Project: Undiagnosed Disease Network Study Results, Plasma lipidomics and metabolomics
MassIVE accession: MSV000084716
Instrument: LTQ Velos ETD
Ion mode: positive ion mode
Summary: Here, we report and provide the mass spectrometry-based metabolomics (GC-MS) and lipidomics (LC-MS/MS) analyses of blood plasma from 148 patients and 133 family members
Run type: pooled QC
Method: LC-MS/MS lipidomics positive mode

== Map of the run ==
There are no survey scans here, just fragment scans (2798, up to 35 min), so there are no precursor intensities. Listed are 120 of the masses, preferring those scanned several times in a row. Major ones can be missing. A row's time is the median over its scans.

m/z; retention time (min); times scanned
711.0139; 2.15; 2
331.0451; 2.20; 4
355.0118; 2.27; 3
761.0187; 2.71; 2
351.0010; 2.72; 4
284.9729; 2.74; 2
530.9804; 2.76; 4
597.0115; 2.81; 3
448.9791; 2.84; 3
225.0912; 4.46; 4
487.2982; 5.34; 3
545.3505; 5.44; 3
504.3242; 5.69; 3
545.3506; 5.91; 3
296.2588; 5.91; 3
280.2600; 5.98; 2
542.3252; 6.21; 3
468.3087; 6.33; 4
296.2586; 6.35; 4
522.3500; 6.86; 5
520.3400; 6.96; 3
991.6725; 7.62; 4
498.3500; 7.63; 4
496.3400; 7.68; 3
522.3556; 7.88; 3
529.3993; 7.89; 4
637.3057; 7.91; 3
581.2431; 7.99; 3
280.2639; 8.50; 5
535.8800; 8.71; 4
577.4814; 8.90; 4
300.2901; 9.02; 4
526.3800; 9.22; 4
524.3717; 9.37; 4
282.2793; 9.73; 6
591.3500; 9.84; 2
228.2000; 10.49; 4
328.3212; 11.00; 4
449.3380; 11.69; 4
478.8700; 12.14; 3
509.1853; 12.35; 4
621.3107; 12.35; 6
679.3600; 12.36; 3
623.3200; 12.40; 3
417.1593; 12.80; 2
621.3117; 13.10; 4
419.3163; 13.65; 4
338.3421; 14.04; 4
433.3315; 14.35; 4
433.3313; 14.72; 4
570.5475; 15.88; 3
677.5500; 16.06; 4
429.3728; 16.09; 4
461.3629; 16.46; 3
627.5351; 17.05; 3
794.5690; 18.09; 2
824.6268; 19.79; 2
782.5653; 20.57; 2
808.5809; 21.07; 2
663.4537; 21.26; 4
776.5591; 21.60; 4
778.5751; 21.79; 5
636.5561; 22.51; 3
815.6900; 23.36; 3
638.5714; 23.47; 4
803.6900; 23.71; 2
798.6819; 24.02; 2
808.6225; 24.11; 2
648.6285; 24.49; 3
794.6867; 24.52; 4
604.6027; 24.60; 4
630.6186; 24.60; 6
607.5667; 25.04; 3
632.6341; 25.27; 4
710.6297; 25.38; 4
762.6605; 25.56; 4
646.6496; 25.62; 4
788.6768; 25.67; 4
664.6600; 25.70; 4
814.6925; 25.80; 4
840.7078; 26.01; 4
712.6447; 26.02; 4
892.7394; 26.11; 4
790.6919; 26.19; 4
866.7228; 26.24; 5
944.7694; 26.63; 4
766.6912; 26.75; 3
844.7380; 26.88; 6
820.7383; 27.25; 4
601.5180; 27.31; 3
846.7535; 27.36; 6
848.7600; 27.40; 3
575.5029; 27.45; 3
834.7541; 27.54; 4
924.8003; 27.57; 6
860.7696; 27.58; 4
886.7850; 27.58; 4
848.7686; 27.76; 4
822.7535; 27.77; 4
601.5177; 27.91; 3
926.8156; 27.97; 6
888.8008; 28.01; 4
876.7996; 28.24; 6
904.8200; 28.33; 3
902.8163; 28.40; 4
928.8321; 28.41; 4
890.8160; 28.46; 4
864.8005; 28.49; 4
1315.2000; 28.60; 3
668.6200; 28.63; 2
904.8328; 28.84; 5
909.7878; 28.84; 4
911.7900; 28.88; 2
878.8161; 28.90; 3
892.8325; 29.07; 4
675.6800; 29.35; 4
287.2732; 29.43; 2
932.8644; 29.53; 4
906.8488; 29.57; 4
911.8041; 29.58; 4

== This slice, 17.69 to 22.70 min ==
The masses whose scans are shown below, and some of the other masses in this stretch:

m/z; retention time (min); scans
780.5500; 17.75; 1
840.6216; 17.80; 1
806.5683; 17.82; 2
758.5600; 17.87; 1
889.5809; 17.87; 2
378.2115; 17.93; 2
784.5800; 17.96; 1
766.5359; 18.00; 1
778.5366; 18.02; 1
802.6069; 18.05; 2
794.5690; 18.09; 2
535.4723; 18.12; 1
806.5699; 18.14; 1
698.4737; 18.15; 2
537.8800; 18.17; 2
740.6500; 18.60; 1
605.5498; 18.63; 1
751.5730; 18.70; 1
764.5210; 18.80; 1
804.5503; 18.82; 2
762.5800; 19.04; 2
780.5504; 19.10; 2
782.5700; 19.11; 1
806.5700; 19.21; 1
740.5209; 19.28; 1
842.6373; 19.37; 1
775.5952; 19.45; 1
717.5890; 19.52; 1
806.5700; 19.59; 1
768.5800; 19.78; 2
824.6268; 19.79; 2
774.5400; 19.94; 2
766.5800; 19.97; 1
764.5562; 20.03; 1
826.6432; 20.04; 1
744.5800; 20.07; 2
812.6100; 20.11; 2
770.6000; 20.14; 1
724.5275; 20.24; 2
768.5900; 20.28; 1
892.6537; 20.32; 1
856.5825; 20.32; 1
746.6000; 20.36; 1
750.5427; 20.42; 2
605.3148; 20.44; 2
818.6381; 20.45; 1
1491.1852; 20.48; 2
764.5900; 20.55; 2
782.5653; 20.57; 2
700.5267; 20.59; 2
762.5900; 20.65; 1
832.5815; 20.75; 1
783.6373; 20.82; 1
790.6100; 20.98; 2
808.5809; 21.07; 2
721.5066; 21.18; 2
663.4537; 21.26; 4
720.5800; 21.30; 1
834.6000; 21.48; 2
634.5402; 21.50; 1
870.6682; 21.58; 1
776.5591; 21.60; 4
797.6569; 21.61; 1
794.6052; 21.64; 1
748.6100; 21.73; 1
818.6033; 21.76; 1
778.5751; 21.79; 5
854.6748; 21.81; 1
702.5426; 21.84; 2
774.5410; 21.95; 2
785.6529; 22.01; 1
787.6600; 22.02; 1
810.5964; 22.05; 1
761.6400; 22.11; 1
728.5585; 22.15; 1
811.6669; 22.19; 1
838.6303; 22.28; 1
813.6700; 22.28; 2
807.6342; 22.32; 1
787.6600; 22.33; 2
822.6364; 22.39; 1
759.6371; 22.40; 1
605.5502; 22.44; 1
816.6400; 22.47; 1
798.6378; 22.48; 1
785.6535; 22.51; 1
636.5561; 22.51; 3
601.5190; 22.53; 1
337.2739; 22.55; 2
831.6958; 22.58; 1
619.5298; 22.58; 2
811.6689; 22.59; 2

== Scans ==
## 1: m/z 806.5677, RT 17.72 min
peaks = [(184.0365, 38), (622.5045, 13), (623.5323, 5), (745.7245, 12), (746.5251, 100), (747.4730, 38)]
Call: C46H81NO8P+; most likely C46H80NO8P as [M+H]+. No structure assigned. Confidence 0.81.
Assigned peaks: m/z 746.5251 C44H75O7P+•; m/z 184.0365 C4H11NO5P+

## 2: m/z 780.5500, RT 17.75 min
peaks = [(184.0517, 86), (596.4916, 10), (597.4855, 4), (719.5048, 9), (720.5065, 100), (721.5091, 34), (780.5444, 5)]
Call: A weak lead: PC 36:5, C44H78NO8P, [M+H]+. A better scan would help confirm this. Confidence 0.62.
Assigned peaks: m/z 720.5065 C42H73O7P+•; m/z 719.5048 C42H72O7P+ (loss of C2H7NO)

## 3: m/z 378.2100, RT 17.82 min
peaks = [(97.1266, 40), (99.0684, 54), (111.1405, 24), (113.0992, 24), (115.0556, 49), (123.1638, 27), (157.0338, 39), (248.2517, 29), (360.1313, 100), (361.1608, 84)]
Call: Best ion formula, uncertain: C17H32NO8+. A better scan would help confirm this.

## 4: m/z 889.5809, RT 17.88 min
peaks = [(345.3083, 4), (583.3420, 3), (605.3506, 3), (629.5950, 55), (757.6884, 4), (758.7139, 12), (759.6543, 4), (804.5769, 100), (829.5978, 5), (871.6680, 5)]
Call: Probably PI 38:3, C47H85O13P, as [M+H]+. A better scan would help confirm this. Confidence 0.75.
Assigned peaks: m/z 804.5769 C47H80O10+•

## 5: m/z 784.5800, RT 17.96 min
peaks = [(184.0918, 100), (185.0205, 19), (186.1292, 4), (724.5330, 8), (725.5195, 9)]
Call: Best ion formula, uncertain: C44H83NO8P+. A better scan would help confirm this. Much of the strong signal is not assigned to this ion.

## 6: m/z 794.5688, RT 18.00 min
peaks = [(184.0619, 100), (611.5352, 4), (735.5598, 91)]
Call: Best ion formula, uncertain: C45H81NO8P+. A better scan would help confirm this.

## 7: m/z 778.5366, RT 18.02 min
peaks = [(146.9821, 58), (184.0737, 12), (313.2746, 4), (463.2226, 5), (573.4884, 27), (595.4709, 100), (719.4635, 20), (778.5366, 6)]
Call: Best ion formula, uncertain: C42H78NNaO8P+. Confidence 0.51. Class: Glycerophospholipids.
Assigned peaks: m/z 778.5366 precursor; m/z 719.4635 C39H69NaO8P+ (loss of C3H9N); m/z 463.2226 C23H37NaO6P+; m/z 146.9821 C2H5NaO4P+

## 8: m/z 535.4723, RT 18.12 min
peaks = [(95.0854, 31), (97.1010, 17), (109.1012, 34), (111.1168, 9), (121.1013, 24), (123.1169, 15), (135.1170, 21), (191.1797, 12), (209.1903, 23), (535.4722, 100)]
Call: Best ion formula, uncertain: C34H63O4+.
Assigned peaks: m/z 535.4722 precursor; m/z 209.1903 C14H25O+; m/z 191.1797 C14H23+; m/z 135.1170 C10H15+; m/z 123.1169 C9H15+; m/z 121.1013 C9H13+; m/z 111.1168 C8H15+; m/z 109.1012 C8H13+; m/z 97.1010 C7H13+; m/z 95.0854 C7H11+

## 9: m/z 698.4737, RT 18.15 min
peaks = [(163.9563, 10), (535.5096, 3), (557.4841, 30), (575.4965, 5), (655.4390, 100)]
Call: The ion is C36H70NNaO8P+. A better scan would help confirm this. Much of the strong signal is not assigned to this ion.

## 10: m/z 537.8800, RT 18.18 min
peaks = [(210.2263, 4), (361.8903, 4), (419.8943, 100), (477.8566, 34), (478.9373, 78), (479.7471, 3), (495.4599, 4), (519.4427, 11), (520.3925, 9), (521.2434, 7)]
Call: Likely inorganic or metal-containing ion. Confidence 0.80.

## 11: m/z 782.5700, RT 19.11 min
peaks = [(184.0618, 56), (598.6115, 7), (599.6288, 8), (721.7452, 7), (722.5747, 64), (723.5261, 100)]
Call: Best ion formula, uncertain: C44H81NO8P+.

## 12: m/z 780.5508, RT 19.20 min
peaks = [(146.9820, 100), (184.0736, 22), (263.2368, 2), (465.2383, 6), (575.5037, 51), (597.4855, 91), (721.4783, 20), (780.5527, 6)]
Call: C42H80NNaO8P+; most likely C42H80NO8P as [M+Na]+. No structure assigned. Confidence 0.83.
Assigned peaks: m/z 780.5527 precursor; m/z 721.4783 C39H71NaO8P+ (loss of C3H9N); m/z 465.2383 C23H39NaO6P+; m/z 146.9820 C2H5NaO4P+

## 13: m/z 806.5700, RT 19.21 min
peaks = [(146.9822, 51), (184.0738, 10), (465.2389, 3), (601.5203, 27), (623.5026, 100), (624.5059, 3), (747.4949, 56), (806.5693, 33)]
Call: Probably PC 36:3, C44H82NO8P, as [M+Na]+. Confidence 0.84.
Assigned peaks: m/z 806.5693 precursor; m/z 747.4949 C41H73NaO8P+ (loss of C3H9N); m/z 601.5203 C39H69O4+; m/z 146.9822 C2H5NaO4P+

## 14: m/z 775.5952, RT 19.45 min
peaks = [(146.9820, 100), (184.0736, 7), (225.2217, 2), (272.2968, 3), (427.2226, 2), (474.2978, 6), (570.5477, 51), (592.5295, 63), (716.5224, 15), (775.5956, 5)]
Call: Best ion formula, uncertain: C42H84N2O8P+. A better scan would help confirm this. Confidence 0.77.
Assigned peaks: m/z 775.5956 precursor; m/z 716.5224 C39H75NO8P+ (loss of C3H9N); m/z 592.5295 C37H70NO4+ (loss of C5H14NO4P); m/z 570.5477 C35H72NO4+; m/z 474.2978 C24H45NO6P+; m/z 184.0736 C5H15NO4P+

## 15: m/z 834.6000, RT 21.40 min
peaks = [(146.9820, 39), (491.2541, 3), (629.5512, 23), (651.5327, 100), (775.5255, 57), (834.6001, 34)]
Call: Best ion formula, uncertain: C46H86NNaO8P+. Confidence 0.59.
Assigned peaks: m/z 834.6001 precursor; m/z 775.5255 C43H77NaO8P+ (loss of C3H9N); m/z 146.9820 C2H5NaO4P+

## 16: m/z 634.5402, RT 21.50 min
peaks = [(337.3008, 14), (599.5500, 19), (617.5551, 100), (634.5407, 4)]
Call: Best ion formula, uncertain: C39H72NO5+. Much of the strong signal is not assigned to this ion.

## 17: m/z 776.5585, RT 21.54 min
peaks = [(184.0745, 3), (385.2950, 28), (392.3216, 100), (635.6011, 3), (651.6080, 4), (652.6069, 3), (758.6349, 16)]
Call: Best ion formula, uncertain: C45H79NO7P+. A better scan would help confirm this. Confidence 0.79.

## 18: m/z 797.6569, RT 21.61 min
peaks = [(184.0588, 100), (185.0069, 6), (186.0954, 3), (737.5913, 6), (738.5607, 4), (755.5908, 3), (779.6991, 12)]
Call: Best ion formula, uncertain: C46H90N2O6P+. A better scan would help confirm this.

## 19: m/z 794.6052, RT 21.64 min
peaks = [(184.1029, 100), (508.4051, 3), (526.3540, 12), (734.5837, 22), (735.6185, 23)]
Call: Best ion formula, uncertain: C46H85NO7P+.

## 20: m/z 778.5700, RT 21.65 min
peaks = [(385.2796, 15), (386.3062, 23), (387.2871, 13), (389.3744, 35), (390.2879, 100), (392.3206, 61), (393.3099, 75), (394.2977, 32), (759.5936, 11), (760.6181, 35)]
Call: Best ion formula, uncertain: C45H81NO7P+. A better scan would help confirm this. Confidence 0.76.
Assigned peaks: m/z 386.3062 C25H40NO2+

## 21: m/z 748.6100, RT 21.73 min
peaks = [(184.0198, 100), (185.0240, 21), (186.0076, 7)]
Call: Best ion formula, uncertain: C42H85NO7P+. The selected precursor is its M+2 isotope peak.

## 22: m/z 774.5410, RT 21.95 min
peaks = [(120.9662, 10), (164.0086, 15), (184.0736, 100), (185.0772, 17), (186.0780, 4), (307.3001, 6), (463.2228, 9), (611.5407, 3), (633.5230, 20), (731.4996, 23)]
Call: Best ion formula, uncertain: C43H78NNaO7P+. A better scan would help confirm this. Confidence 0.71.
Assigned peaks: m/z 731.4996 C41H73NaO7P+ (loss of C2H5N); m/z 463.2228 C23H37NaO6P+; m/z 307.3001 C21H39O+; m/z 164.0086 C2H8NNaO4P+

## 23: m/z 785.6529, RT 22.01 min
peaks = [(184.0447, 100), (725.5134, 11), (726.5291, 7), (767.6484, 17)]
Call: C45H90N2O6P+; most likely C45H89N2O6P as [M+H]+. No structure assigned. A better scan would help confirm this. Confidence 0.76.

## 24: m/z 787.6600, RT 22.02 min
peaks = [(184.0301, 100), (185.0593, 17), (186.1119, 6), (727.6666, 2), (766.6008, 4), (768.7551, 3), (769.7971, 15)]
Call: Best ion formula, uncertain: C45H90N2O6P+. The selected precursor is its M+2 isotope peak.

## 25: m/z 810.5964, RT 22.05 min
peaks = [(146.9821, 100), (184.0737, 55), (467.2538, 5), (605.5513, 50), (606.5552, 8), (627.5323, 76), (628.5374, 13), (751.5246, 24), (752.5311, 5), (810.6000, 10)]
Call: Best ion formula, uncertain: C44H86NNaO8P+. A better scan would help confirm this. Confidence 0.89.
Assigned peaks: m/z 810.6000 precursor; m/z 751.5246 C41H77NaO8P+ (loss of C3H9N); m/z 467.2538 C23H41NaO6P+; m/z 146.9821 C2H5NaO4P+

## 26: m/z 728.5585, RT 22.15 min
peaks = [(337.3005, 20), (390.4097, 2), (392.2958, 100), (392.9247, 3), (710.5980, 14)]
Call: Best ion formula, uncertain: C41H79NO7P+. A better scan would help confirm this. Confidence 0.78.
Assigned peaks: m/z 392.2958 C27H38NO+

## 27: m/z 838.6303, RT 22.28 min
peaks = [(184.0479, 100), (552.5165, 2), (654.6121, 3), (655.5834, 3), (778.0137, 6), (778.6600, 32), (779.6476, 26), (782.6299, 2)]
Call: Best ion formula, uncertain: C48H89NO8P+. A better scan would help confirm this.

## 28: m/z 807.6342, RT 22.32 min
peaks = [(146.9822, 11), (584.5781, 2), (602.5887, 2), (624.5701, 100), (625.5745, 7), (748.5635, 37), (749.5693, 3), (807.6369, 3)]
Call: A weak lead: SM 40:2;O2, C45H89N2O6P, [M+Na]+. Confidence 0.51.
Assigned peaks: m/z 807.6369 precursor; m/z 748.5635 C42H80NNaO6P+ (loss of C3H9N); m/z 146.9822 C2H5NaO4P+

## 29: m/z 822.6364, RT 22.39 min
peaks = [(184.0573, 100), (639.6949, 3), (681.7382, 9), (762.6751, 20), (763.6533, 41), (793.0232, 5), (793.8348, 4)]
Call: Best ion formula, uncertain: C48H89NO7P+. A better scan would help confirm this.

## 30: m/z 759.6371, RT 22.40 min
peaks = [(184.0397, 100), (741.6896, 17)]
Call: Best ion formula, uncertain: C43H88N2O6P+.

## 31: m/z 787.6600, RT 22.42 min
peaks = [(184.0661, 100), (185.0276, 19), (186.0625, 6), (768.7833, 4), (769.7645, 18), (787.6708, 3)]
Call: Best ion formula, uncertain: C45H90N2O6P+. The selected precursor is its M+2 isotope peak.

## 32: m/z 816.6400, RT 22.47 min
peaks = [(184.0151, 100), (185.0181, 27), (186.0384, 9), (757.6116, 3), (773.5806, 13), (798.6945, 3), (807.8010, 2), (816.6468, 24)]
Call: A weak lead: PC 38:2, C46H88NO8P, [M+H]+. The selected precursor is its M+2 isotope peak. Confidence 0.53.

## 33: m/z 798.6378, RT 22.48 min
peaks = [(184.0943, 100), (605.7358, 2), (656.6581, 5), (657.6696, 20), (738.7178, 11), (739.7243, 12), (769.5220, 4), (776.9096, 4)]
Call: Best ion formula, uncertain: C46H89NO7P+. A better scan would help confirm this.

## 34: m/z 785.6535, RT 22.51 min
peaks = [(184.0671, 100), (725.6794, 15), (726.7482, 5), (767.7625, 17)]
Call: The ion is C45H90N2O6P+. Much of the strong signal is not assigned to this ion.

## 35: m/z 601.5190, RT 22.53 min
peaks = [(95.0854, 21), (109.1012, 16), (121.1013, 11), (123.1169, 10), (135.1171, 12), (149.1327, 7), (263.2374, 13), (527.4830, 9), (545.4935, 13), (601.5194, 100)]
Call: Best ion formula, uncertain: C39H69O4+. Confidence 0.85.
Assigned peaks: m/z 601.5194 precursor; m/z 545.4935 C36H65O3+ (loss of C3H4O); m/z 527.4830 C36H63O2+ (loss of C3H6O2); m/z 263.2374 C18H31O+; m/z 149.1327 C11H17+; m/z 135.1171 C10H15+; m/z 123.1169 C9H15+; m/z 121.1013 C9H13+; m/z 109.1012 C8H13+; m/z 95.0854 C7H11+

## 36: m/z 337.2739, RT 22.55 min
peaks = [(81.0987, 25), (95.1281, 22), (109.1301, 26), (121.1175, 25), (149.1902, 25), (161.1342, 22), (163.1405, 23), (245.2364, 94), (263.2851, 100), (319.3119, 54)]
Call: The ion is C21H37O3+. A better scan would help confirm this.

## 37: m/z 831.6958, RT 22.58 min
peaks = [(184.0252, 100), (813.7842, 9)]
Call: Best ion formula, uncertain: C47H96N2O7P+. A better scan would help confirm this. Confidence 0.80.

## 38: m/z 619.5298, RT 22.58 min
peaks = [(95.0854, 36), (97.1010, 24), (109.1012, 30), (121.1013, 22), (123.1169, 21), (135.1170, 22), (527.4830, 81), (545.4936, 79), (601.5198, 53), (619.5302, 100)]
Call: C39H71O5+; most likely C39H70O5 as [M+H]+. No structure assigned. Confidence 0.85.
Assigned peaks: m/z 619.5302 precursor; m/z 601.5198 C39H69O4+ (loss of H2O); m/z 545.4936 C36H65O3+ (loss of C3H6O2); m/z 527.4830 C36H63O2+ (loss of C3H8O3); m/z 135.1170 C10H15+; m/z 123.1169 C9H15+; m/z 121.1013 C9H13+; m/z 109.1012 C8H13+; m/z 97.1010 C7H13+; m/z 95.0854 C7H11+

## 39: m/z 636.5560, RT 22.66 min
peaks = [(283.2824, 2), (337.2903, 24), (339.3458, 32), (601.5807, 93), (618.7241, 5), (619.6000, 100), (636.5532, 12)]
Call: Elutes with scan 38, and the two masses fit one molecule, C39H70O5, as [M+H]+ there and [M+NH4]+ here. Going by this scan only: Likely inorganic or metal-containing ion. Confidence 0.80.

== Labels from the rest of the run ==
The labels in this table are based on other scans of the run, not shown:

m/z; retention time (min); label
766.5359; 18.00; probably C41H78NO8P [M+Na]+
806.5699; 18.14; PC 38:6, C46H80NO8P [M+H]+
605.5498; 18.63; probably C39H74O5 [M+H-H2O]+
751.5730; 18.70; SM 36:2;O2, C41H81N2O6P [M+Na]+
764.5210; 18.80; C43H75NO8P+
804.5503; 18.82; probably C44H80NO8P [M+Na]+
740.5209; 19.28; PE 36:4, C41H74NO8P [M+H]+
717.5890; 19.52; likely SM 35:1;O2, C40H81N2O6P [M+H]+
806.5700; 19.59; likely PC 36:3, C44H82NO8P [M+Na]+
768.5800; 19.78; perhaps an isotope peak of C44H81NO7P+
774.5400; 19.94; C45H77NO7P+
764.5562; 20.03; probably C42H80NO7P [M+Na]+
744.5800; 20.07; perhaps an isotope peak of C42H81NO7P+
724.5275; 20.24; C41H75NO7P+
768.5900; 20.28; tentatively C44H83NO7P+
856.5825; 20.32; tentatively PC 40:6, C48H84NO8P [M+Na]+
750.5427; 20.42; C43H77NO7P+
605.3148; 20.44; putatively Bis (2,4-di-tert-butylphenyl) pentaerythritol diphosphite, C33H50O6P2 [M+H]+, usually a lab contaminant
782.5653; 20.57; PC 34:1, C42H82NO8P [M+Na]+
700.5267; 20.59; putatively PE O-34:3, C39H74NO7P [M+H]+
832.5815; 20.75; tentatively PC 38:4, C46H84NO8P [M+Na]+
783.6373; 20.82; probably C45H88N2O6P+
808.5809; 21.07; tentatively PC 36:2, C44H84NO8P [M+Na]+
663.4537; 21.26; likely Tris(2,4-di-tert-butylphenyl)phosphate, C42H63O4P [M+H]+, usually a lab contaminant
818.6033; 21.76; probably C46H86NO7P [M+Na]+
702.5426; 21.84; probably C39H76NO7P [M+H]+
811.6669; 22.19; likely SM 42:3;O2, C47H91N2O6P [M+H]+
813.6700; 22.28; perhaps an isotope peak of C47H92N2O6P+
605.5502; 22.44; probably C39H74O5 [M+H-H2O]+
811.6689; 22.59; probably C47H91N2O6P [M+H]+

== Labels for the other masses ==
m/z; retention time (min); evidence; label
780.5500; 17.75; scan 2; tentatively PC 36:5, C44H78NO8P [M+H]+
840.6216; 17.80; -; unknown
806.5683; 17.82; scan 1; probably C46H80NO8P [M+H]+
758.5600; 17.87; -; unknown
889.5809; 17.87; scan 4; likely PI 38:3, C47H85O13P [M+H]+
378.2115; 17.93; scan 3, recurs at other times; tentatively C17H32NO8+ (perhaps background, or a peak's tail)
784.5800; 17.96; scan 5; tentatively C44H83NO8P+ (the spectrum may be mixed)
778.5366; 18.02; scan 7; tentatively C42H78NNaO8P+
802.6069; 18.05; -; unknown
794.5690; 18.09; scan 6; tentatively C45H81NO8P+
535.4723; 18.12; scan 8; tentatively C34H63O4+
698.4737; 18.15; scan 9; probably C36H70NNaO8P+ (the spectrum may be mixed)
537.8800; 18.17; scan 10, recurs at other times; probably an inorganic or metal-containing ion (perhaps background, or a peak's tail)
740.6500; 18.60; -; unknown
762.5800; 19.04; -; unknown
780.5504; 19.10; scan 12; probably C42H80NO8P [M+Na]+
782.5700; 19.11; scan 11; tentatively C44H81NO8P+
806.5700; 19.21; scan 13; likely PC 36:3, C44H82NO8P [M+Na]+
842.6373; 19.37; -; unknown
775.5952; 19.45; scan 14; tentatively C42H84N2O8P+
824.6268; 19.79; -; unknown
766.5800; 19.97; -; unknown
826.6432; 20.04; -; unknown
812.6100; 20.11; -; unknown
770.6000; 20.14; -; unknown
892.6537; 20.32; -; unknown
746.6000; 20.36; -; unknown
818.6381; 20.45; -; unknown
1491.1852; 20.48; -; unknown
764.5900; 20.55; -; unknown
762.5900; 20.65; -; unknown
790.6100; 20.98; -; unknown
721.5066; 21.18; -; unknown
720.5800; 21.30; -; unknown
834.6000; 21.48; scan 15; tentatively C46H86NNaO8P+
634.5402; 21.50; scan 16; tentatively C39H72NO5+ (the spectrum may be mixed)
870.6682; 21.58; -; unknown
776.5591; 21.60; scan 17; tentatively C45H79NO7P+
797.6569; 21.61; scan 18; tentatively C46H90N2O6P+
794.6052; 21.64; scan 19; tentatively C46H85NO7P+
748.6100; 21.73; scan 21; perhaps an isotope peak of C42H85NO7P+
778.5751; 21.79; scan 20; tentatively C45H81NO7P+
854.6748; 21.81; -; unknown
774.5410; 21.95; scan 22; tentatively C43H78NNaO7P+
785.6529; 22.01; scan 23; probably C45H89N2O6P [M+H]+
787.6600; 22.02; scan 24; perhaps an isotope peak of C45H90N2O6P+
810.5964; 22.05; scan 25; tentatively C44H86NNaO8P+
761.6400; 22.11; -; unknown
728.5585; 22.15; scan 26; tentatively C41H79NO7P+
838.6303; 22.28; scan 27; tentatively C48H89NO8P+
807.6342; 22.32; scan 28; tentatively SM 40:2;O2, C45H89N2O6P [M+Na]+
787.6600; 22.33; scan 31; perhaps an isotope peak of C45H90N2O6P+
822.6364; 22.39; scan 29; tentatively C48H89NO7P+
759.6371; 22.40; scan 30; tentatively C43H88N2O6P+
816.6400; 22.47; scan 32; perhaps an isotope peak of C46H89NO8P+
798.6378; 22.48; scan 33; tentatively C46H89NO7P+
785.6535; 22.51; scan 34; probably C45H90N2O6P+ (the spectrum may be mixed)
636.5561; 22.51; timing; probably [M+NH4]+ of the molecule that gives 619.5298 (C39H70O5)
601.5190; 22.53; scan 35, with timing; probably [M+H-H2O]+ of the molecule that gives 619.5298 (C39H70O5)
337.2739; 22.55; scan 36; probably C21H37O3+
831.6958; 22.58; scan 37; tentatively C47H96N2O7P+
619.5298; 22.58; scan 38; probably C39H70O5 [M+H]+

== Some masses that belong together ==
- At 22.58 min, 3 masses probably come from one molecule, C39H70O5: 619.5298 [M+H]+, 636.5561 [M+NH4]+ and 601.5190 [M+H-H2O]+.